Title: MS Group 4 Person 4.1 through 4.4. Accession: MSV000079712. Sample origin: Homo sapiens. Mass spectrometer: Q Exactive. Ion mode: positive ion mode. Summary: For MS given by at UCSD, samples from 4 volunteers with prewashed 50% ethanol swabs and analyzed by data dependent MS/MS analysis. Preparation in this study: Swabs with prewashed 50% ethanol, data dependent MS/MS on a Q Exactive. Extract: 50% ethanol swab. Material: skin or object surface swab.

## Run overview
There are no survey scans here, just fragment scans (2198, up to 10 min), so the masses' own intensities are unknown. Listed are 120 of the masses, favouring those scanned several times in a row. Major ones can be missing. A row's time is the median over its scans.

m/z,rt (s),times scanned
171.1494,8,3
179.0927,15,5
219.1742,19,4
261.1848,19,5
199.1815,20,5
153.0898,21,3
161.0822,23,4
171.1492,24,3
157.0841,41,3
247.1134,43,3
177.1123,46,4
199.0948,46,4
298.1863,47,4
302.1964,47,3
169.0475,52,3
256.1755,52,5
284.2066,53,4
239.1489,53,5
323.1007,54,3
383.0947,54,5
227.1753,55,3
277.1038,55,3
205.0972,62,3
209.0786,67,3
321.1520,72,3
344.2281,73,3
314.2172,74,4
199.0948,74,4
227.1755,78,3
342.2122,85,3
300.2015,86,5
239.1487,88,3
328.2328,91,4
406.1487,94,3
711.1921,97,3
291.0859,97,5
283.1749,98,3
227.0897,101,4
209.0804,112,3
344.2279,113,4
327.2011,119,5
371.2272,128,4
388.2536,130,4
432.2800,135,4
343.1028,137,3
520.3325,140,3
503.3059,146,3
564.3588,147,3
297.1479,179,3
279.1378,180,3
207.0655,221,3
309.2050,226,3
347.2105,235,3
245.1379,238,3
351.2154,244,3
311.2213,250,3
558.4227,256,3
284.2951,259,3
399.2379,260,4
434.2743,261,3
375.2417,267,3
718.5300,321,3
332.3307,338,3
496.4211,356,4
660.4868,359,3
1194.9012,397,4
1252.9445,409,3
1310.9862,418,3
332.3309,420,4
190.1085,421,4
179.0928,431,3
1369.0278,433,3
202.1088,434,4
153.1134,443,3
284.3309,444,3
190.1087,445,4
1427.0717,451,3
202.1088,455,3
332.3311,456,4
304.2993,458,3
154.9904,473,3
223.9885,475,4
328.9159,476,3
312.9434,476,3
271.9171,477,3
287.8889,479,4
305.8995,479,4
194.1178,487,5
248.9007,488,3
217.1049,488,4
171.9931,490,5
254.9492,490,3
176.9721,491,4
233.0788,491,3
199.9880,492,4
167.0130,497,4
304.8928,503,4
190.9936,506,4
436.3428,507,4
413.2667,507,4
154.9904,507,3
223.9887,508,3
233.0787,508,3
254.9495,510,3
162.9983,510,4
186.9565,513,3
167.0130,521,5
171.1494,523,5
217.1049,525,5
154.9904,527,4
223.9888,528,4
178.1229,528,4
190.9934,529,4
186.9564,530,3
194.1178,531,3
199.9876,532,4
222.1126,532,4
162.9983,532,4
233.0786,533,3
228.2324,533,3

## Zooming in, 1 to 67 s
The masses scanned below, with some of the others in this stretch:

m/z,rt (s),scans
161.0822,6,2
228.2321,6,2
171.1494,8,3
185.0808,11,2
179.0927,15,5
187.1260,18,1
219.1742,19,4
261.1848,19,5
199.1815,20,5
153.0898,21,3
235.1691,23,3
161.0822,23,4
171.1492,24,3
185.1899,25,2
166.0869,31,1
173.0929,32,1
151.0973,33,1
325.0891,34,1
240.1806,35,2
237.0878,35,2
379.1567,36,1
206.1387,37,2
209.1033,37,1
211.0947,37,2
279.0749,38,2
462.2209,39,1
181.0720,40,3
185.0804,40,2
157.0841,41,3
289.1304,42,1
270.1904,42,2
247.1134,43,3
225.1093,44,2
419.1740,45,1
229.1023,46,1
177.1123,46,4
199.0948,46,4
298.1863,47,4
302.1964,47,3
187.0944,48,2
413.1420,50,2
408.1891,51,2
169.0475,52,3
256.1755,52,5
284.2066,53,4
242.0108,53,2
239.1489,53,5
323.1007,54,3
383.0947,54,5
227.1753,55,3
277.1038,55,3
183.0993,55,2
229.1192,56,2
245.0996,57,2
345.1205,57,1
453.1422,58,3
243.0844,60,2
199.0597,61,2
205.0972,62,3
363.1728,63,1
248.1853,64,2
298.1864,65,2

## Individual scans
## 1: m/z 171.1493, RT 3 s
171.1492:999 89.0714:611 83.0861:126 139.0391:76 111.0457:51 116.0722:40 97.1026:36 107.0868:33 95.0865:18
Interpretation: Likely formula C9H18N2O ([M+H]+, ion C9H19N2O+).
Assigned peaks:
- 83.0861 = C6H11+
- 89.0714 = C3H9N2O+
- 171.1492 = C9H19N2O+ (precursor)
Candidates for C9H18N2O [M+H]+, with the chance of each:
- 3-Cyclohexyl-1,1-dimethylurea, CN(C)C(=O)NC1CCCCC1: 0.25
- 1-Cyclohexyl-3-ethylurea, CCNC(=O)NC1CCCCC1: 0.05
- other: 0.70

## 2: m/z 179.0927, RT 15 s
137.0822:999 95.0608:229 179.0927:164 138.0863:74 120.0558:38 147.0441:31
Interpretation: Ion formula C8H11N4O+; adduct and structure open.
Assigned peaks:
- 95.0608 = C5H7N2+
- 137.0822 = C6H9N4+
- 179.0927 = C8H11N4O+ (precursor)

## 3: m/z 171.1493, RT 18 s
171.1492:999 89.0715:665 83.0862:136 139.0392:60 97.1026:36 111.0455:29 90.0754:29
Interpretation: Likely formula C9H18N2O ([M+H]+, ion C9H19N2O+).
Assigned peaks:
- 83.0862 = C6H11+
- 89.0715 = C3H9N2O+
- 171.1492 = C9H19N2O+ (precursor)
Candidates for C9H18N2O [M+H]+, with the chance of each:
- 3-Cyclohexyl-1,1-dimethylurea, CN(C)C(=O)NC1CCCCC1: 0.25
- 1-Cyclohexyl-3-ethylurea, CCNC(=O)NC1CCCCC1: 0.05
- other: 0.70

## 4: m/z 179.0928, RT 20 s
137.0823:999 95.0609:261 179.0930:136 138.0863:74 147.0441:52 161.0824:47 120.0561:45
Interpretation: Ion formula C8H11N4O+; adduct and structure open.
Assigned peaks:
- 95.0609 = C5H7N2+
- 120.0561 = C6H6N3+
- 137.0823 = C6H9N4+
- 161.0824 = C8H9N4+
- 179.0930 = C8H11N4O+ (precursor)

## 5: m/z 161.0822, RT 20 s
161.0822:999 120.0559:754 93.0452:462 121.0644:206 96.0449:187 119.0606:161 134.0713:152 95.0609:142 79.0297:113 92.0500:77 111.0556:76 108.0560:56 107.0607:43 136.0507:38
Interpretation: Ion formula C8H9N4+; adduct and structure open.
Assigned peaks:
- 79.0297 = C4H3N2+
- 92.0500 = C6H6N+
- 93.0452 = C5H5N2+
- 95.0609 = C5H7N2+
- 107.0607 = C6H7N2+
- 108.0560 = C5H6N3+
- 119.0606 = C7H7N2+
- 120.0559 = C6H6N3+
- 121.0644 = C6H7N3+•
- 134.0713 = C7H8N3+
- 161.0822 = C8H9N4+ (precursor)

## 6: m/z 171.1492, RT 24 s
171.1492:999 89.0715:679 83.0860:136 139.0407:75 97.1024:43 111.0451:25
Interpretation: Likely formula C9H18N2O ([M+H]+, ion C9H19N2O+).
Assigned peaks:
- 83.0860 = C6H11+
- 89.0715 = C3H9N2O+
- 171.1492 = C9H19N2O+ (precursor)
Candidates for C9H18N2O [M+H]+, with the chance of each:
- 3-Cyclohexyl-1,1-dimethylurea, CN(C)C(=O)NC1CCCCC1: 0.25
- 1-Cyclohexyl-3-ethylurea, CCNC(=O)NC1CCCCC1: 0.05
- other: 0.70

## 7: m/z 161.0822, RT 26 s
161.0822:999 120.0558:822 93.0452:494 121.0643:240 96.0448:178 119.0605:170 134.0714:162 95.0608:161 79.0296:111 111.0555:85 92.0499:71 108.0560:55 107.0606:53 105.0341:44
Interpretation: Ion formula C8H9N4+; adduct and structure open.
Assigned peaks:
- 79.0296 = C4H3N2+
- 92.0499 = C6H6N+
- 93.0452 = C5H5N2+
- 95.0608 = C5H7N2+
- 107.0606 = C6H7N2+
- 108.0560 = C5H6N3+
- 119.0605 = C7H7N2+
- 120.0558 = C6H6N3+
- 121.0643 = C6H7N3+•
- 134.0714 = C7H8N3+
- 161.0822 = C8H9N4+ (precursor)

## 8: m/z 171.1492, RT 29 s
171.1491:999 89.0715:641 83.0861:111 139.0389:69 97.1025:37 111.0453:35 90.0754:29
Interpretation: Likely formula C9H18N2O ([M+H]+, ion C9H19N2O+).
Assigned peaks:
- 83.0861 = C6H11+
- 89.0715 = C3H9N2O+
- 171.1491 = C9H19N2O+ (precursor)
Candidates for C9H18N2O [M+H]+, with the chance of each:
- 3-Cyclohexyl-1,1-dimethylurea, CN(C)C(=O)NC1CCCCC1: 0.25
- 1-Cyclohexyl-3-ethylurea, CCNC(=O)NC1CCCCC1: 0.05
- other: 0.70

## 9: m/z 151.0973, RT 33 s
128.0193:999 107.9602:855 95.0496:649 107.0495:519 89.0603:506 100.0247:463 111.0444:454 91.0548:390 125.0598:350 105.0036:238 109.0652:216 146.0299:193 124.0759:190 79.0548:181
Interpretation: Ion formula probably C6H15O4+. The call may need more than this one scan. Some main peaks are unassigned, so the spectrum may be mixed.

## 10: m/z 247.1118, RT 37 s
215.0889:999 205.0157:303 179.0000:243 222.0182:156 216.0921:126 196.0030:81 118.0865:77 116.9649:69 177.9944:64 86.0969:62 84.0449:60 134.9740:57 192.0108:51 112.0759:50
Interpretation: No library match. Formula: undetermined. Fragments with one fitting formula: 118.0865 C5H12NO2+, 86.0969 C5H12N+, 84.0449 C4H6NO+.

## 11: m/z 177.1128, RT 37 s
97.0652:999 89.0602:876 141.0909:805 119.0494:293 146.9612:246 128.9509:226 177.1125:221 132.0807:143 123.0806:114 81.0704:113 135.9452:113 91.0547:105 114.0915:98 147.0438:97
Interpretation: Ion formula C8H17O4+; adduct and structure open.
Assigned peaks:
- 81.0704 = C6H9+
- 89.0602 = C4H9O2+
- 91.0547 = C7H7+
- 97.0652 = C6H9O+
- 123.0806 = C8H11O+
- 141.0909 = C8H13O2+

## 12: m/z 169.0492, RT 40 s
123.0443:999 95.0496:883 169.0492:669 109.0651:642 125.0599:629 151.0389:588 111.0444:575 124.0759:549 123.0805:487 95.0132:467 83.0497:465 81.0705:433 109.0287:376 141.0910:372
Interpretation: Ion formula C8H9O4+; adduct and structure open.
Assigned peaks:
- 81.0705 = C6H9+
- 83.0497 = C5H7O+
- 95.0132 = C5H3O2+
- 95.0496 = C6H7O+
- 109.0287 = C6H5O2+
- 111.0444 = C6H7O2+
- 123.0443 = C7H7O2+
- 125.0599 = C7H9O2+
- 151.0389 = C8H7O3+
- 169.0492 = C8H9O4+ (precursor)

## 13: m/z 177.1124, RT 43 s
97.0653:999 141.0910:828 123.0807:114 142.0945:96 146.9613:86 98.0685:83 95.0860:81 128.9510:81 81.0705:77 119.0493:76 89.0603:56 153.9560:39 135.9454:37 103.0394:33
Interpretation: Likely formula C8H16O4 ([M+H]+, ion C8H17O4+).
Assigned peaks:
- 81.0705 = C6H9+
- 89.0603 = C4H9O2+
- 95.0860 = C7H11+
- 97.0653 = C6H9O+
- 123.0807 = C8H11O+
- 141.0910 = C8H13O2+
Candidates for C8H16O4 [M+H]+, with the chance of each:
- CC(O)C1(O)CCC(O)OC1C (in silico): 0.18
- 2,3-Dihydropyrenophorolic acid, CC(O)CCC(O)CCC(=O)O: 0.04
- other: 0.78

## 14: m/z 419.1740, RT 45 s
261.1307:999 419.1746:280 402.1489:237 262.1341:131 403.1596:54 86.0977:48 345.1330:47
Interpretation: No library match. Formula: undetermined. Precursor loses NH3 to 402.1489.

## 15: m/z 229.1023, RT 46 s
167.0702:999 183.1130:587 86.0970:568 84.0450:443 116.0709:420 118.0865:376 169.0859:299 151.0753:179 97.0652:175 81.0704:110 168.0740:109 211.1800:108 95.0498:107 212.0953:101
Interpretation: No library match. Formula: undetermined. Fragments with one fitting formula: 118.0865 C5H12NO2+, 116.0709 C5H10NO2+, 97.0652 C6H9O+, 95.0498 C6H7O+, 86.0970 C5H12N+, 84.0450 C4H6NO+, 81.0704 C6H9+. Often a marker: 86.0970 (leucine or isoleucine immonium), 84.0450 (glutamate or glutamine fragment); isomers are possible.

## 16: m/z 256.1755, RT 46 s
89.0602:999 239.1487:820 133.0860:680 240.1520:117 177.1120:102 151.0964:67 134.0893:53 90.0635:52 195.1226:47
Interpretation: C10H22O6, seen as [M+NH4]+; assigned to pentaethylene glycol, OCCOCCOCCOCCOCCO.
Assigned peaks:
- 89.0602 = C4H9O2+ (*CCOCCO)
- 151.0964 = C6H15O4+ (*OCCOCCOCCO)
- 195.1226 = C8H19O5+ (*OCCOCCOCCOCCO)
- 239.1487 = C10H23O6+
Candidates for C10H22O6 [M+NH4]+, with the chance of each:
- pentaethylene glycol, OCCOCCOCCOCCOCCO: 0.91
- other: 0.09

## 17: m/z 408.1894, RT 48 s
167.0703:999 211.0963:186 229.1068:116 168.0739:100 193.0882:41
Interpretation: [M+NH4]+ of C17H26O10; a weak lead is COc1cc(CC(O)CO)cc(OC)c1OC1OC(CO)C(O)C(O)C1O or something close to it.
Assigned peaks:
- 167.0703 = C9H11O3+
- 211.0963 = C11H15O4+
- 229.1068 = C11H17O5+

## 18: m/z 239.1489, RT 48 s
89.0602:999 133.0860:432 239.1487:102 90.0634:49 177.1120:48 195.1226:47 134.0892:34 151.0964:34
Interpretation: Comes out with scan 16, and the two masses fit one molecule, C10H22O6, as [M+NH4]+ there and [M+H]+ here. That would make the ion C10H23O6+.
Assigned peaks:
- 89.0602 = C4H9O2+
- 195.1226 = C8H19O5+
- 239.1487 = C10H23O6+ (precursor)

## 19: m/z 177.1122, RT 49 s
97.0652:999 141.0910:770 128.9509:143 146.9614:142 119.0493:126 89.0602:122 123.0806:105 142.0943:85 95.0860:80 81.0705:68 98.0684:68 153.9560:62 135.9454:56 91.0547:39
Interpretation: Likely formula C8H16O4 ([M+H]+, ion C8H17O4+).
Assigned peaks:
- 81.0705 = C6H9+
- 89.0602 = C4H9O2+
- 95.0860 = C7H11+
- 97.0652 = C6H9O+
- 123.0806 = C8H11O+
- 141.0910 = C8H13O2+
Candidates for C8H16O4 [M+H]+, with the chance of each:
- CC(O)C1(O)CCC(O)OC1C (in silico): 0.18
- 2,3-Dihydropyrenophorolic acid, CC(O)CCC(O)CCC(=O)O: 0.04
- other: 0.78

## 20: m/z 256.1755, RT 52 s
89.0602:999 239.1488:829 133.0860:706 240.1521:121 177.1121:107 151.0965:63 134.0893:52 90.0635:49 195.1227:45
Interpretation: C10H22O6, seen as [M+NH4]+; assigned to pentaethylene glycol, OCCOCCOCCOCCOCCO.
Assigned peaks:
- 89.0602 = C4H9O2+ (*CCOCCO)
- 151.0965 = C6H15O4+ (*OCCOCCOCCO)
- 195.1227 = C8H19O5+ (*OCCOCCOCCOCCO)
- 239.1488 = C10H23O6+
Candidates for C10H22O6 [M+NH4]+, with the chance of each:
- pentaethylene glycol, OCCOCCOCCOCCOCCO: 0.91
- other: 0.09

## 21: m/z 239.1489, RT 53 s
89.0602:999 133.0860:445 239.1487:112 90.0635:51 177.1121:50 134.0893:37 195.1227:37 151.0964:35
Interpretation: Elutes with scan 16, and the two masses fit one molecule, C10H22O6, as [M+NH4]+ there and [M+H]+ here. The ion is then C10H23O6+.
Assigned peaks:
- 89.0602 = C4H9O2+
- 239.1487 = C10H23O6+ (precursor)

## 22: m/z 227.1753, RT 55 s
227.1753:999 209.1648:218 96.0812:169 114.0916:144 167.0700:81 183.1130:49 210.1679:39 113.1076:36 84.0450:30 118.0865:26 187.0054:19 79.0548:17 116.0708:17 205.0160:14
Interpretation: Ion formula C12H23N2O2+; adduct and structure open.
Assigned peaks:
- 79.0548 = C6H7+
- 84.0450 = C4H6NO+
- 96.0812 = C6H10N+
- 113.1076 = C6H13N2+
- 114.0916 = C6H12NO+
- 116.0708 = C5H10NO2+
- 118.0865 = C5H12NO2+
- 183.1130 = C9H15N2O2+
- 209.1648 = C12H21N2O+
- 227.1753 = C12H23N2O2+ (precursor)

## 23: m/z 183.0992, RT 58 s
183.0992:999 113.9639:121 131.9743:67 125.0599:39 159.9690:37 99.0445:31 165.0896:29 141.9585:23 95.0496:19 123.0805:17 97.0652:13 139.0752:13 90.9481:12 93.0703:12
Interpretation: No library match. Formula: undetermined. Precursor loses H2O to 165.0896.

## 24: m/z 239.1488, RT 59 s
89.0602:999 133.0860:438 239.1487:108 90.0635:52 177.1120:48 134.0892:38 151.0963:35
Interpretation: This mass peaks at the same time as that of scan 16, and together they fit one molecule, C10H22O6, as [M+NH4]+ there and [M+H]+ here. The ion is then C10H23O6+.
Assigned peaks:
- 89.0602 = C4H9O2+
- 239.1487 = C10H23O6+ (precursor)

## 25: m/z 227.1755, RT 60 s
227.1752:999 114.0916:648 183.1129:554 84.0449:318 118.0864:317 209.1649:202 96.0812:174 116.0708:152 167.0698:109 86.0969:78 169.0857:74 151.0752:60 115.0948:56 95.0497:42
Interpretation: Ion formula C12H23N2O2+; adduct and structure open.
Assigned peaks:
- 84.0449 = C4H6NO+
- 86.0969 = C5H12N+
- 95.0497 = C6H7O+
- 96.0812 = C6H10N+
- 114.0916 = C6H12NO+
- 116.0708 = C5H10NO2+
- 118.0864 = C5H12NO2+
- 183.1129 = C9H15N2O2+
- 209.1649 = C12H21N2O+
- 227.1752 = C12H23N2O2+ (precursor)

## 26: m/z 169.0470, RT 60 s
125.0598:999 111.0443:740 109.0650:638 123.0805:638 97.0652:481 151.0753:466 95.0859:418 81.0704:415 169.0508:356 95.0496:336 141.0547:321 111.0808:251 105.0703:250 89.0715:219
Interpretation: Ion formula probably C6H10NaO4+. A better scan would help confirm this. Some main peaks are unassigned, so the spectrum may be mixed.

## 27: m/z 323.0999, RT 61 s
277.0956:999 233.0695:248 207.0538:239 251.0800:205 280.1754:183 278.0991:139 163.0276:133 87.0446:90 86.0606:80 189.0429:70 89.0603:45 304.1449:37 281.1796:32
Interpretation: Reads as metal adduct ion.

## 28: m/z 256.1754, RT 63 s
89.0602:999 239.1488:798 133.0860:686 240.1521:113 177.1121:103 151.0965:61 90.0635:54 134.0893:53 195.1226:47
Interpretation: C10H22O6, seen as [M+NH4]+; assigned to pentaethylene glycol, OCCOCCOCCOCCOCCO.
Assigned peaks:
- 89.0602 = C4H9O2+ (*CCOCCO)
- 151.0965 = C6H15O4+ (*OCCOCCOCCO)
- 195.1226 = C8H19O5+ (*OCCOCCOCCOCCO)
- 239.1488 = C10H23O6+
Candidates for C10H22O6 [M+NH4]+, with the chance of each:
- pentaethylene glycol, OCCOCCOCCOCCOCCO: 0.91
- other: 0.09

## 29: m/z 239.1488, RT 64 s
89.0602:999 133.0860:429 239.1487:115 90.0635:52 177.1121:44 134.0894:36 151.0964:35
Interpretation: This mass peaks at the same time as that of scan 16, and the two masses fit one molecule, C10H22O6, as [M+NH4]+ there and [M+H]+ here. That would make the ion C10H23O6+.
Assigned peaks:
- 89.0602 = C4H9O2+
- 239.1487 = C10H23O6+ (precursor)

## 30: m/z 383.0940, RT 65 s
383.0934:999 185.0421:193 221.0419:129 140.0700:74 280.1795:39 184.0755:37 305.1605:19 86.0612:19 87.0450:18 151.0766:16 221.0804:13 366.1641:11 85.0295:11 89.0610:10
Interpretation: Likely formula C15H20O10 ([M+Na]+, ion C15H20NaO10+).
Assigned peaks:
- 85.0295 = C4H5O2+
- 87.0450 = C4H7O2+
- 151.0766 = C9H11O2+
- 185.0421 = C6H10NaO5+
- 221.0419 = C9H10NaO5+
- 221.0804 = C12H13O4+
- 383.0934 = C15H20NaO10+ (precursor)
Candidates for C15H20O10 [M+Na]+, with the chance of each:
- Benzoic acid + 1O, 2MeO, O-Hex, COc1cc(C(=O)OC2OC(CO)C(O)C(O)C2O)cc(OC)c1O: 0.10
- Glucosyringic acid, COc1cc(C(=O)O)cc(OC)c1OC1OC(CO)C(O)C(O)C1O: 0.08
- other: 0.82

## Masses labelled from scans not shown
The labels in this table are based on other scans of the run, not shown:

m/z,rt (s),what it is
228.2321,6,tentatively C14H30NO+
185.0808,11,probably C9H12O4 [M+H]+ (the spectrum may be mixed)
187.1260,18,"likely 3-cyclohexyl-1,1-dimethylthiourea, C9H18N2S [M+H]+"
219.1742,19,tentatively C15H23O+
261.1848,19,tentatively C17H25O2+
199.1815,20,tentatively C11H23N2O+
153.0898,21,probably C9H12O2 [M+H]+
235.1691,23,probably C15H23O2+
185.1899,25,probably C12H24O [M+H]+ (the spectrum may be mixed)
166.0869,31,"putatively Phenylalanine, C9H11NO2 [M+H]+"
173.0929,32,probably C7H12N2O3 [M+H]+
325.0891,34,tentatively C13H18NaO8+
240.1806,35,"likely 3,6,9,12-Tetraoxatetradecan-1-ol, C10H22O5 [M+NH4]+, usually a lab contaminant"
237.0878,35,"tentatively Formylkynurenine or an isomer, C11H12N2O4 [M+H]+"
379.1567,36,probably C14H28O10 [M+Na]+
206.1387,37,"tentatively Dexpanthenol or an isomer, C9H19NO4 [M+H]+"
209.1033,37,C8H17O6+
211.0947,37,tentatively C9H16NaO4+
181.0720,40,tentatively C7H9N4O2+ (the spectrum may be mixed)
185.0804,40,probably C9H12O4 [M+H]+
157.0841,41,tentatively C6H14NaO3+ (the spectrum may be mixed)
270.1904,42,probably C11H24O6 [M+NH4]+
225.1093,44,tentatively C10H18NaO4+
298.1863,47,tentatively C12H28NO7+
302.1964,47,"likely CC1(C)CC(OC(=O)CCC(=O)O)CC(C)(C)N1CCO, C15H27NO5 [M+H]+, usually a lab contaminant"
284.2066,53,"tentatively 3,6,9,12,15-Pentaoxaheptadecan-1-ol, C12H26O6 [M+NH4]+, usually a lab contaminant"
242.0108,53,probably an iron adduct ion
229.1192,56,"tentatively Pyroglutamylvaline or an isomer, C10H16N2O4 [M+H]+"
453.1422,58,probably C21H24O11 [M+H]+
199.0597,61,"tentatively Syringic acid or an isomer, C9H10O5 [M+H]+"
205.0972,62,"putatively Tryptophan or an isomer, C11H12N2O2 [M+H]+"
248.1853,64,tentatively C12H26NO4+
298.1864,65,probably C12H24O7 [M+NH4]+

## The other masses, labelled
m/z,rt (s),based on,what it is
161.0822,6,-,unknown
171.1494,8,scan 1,probably C9H18N2O [M+H]+
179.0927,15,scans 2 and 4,C8H11N4O+
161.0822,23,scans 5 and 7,C8H9N4+
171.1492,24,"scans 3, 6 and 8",probably C9H18N2O [M+H]+
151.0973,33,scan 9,tentatively C6H15O4+ (the spectrum may be mixed)
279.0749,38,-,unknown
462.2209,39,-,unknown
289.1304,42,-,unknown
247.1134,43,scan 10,unknown
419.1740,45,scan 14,unknown
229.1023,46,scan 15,unknown
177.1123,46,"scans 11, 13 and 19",probably C8H16O4 [M+H]+
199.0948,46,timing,probably [M+Na]+ of the molecule that gives 177.1123 (C8H16O4)
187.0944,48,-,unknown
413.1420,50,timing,probably [M+Na]+ of the molecule that gives 408.1891 (tentatively COc1cc(CC(O)CO)cc(OC)c1OC1OC(CO)C(O)C(O)C1O or an isomer)
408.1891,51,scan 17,"tentatively COc1cc(CC(O)CO)cc(OC)c1OC1OC(CO)C(O)C(O)C1O or an isomer, C17H26O10 [M+NH4]+"
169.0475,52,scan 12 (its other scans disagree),C8H9O4+
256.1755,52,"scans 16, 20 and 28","pentaethylene glycol, C10H22O6 [M+NH4]+, usually a lab contaminant"
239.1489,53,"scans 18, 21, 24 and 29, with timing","probably [M+H]+ of the molecule that gives 256.1755 (pentaethylene glycol), usually a lab contaminant"
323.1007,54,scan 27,probably a metal adduct ion
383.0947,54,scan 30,probably C15H20O10 [M+Na]+
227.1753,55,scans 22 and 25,C12H23N2O2+
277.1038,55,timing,"probably [M+K]+ of the molecule that gives 256.1755 (pentaethylene glycol), usually a lab contaminant"
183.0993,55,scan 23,unknown
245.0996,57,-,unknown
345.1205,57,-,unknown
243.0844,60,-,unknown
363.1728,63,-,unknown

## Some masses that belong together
- At 46 s, 2 masses probably come from one molecule, C8H16O4: 177.1123 [M+H]+ and 199.0948 [M+Na]+.
- At 51 s, 2 masses probably come from one molecule, tentatively COc1cc(CC(O)CO)cc(OC)c1OC1OC(CO)C(O)C(O)C1O or an isomer (C17H26O10): 408.1891 [M+NH4]+ and 413.1420 [M+Na]+.
- At 52 s, 3 masses probably come from one molecule, pentaethylene glycol (C10H22O6), usually a lab contaminant: 256.1755 [M+NH4]+, 239.1489 [M+H]+ and 277.1038 [M+K]+.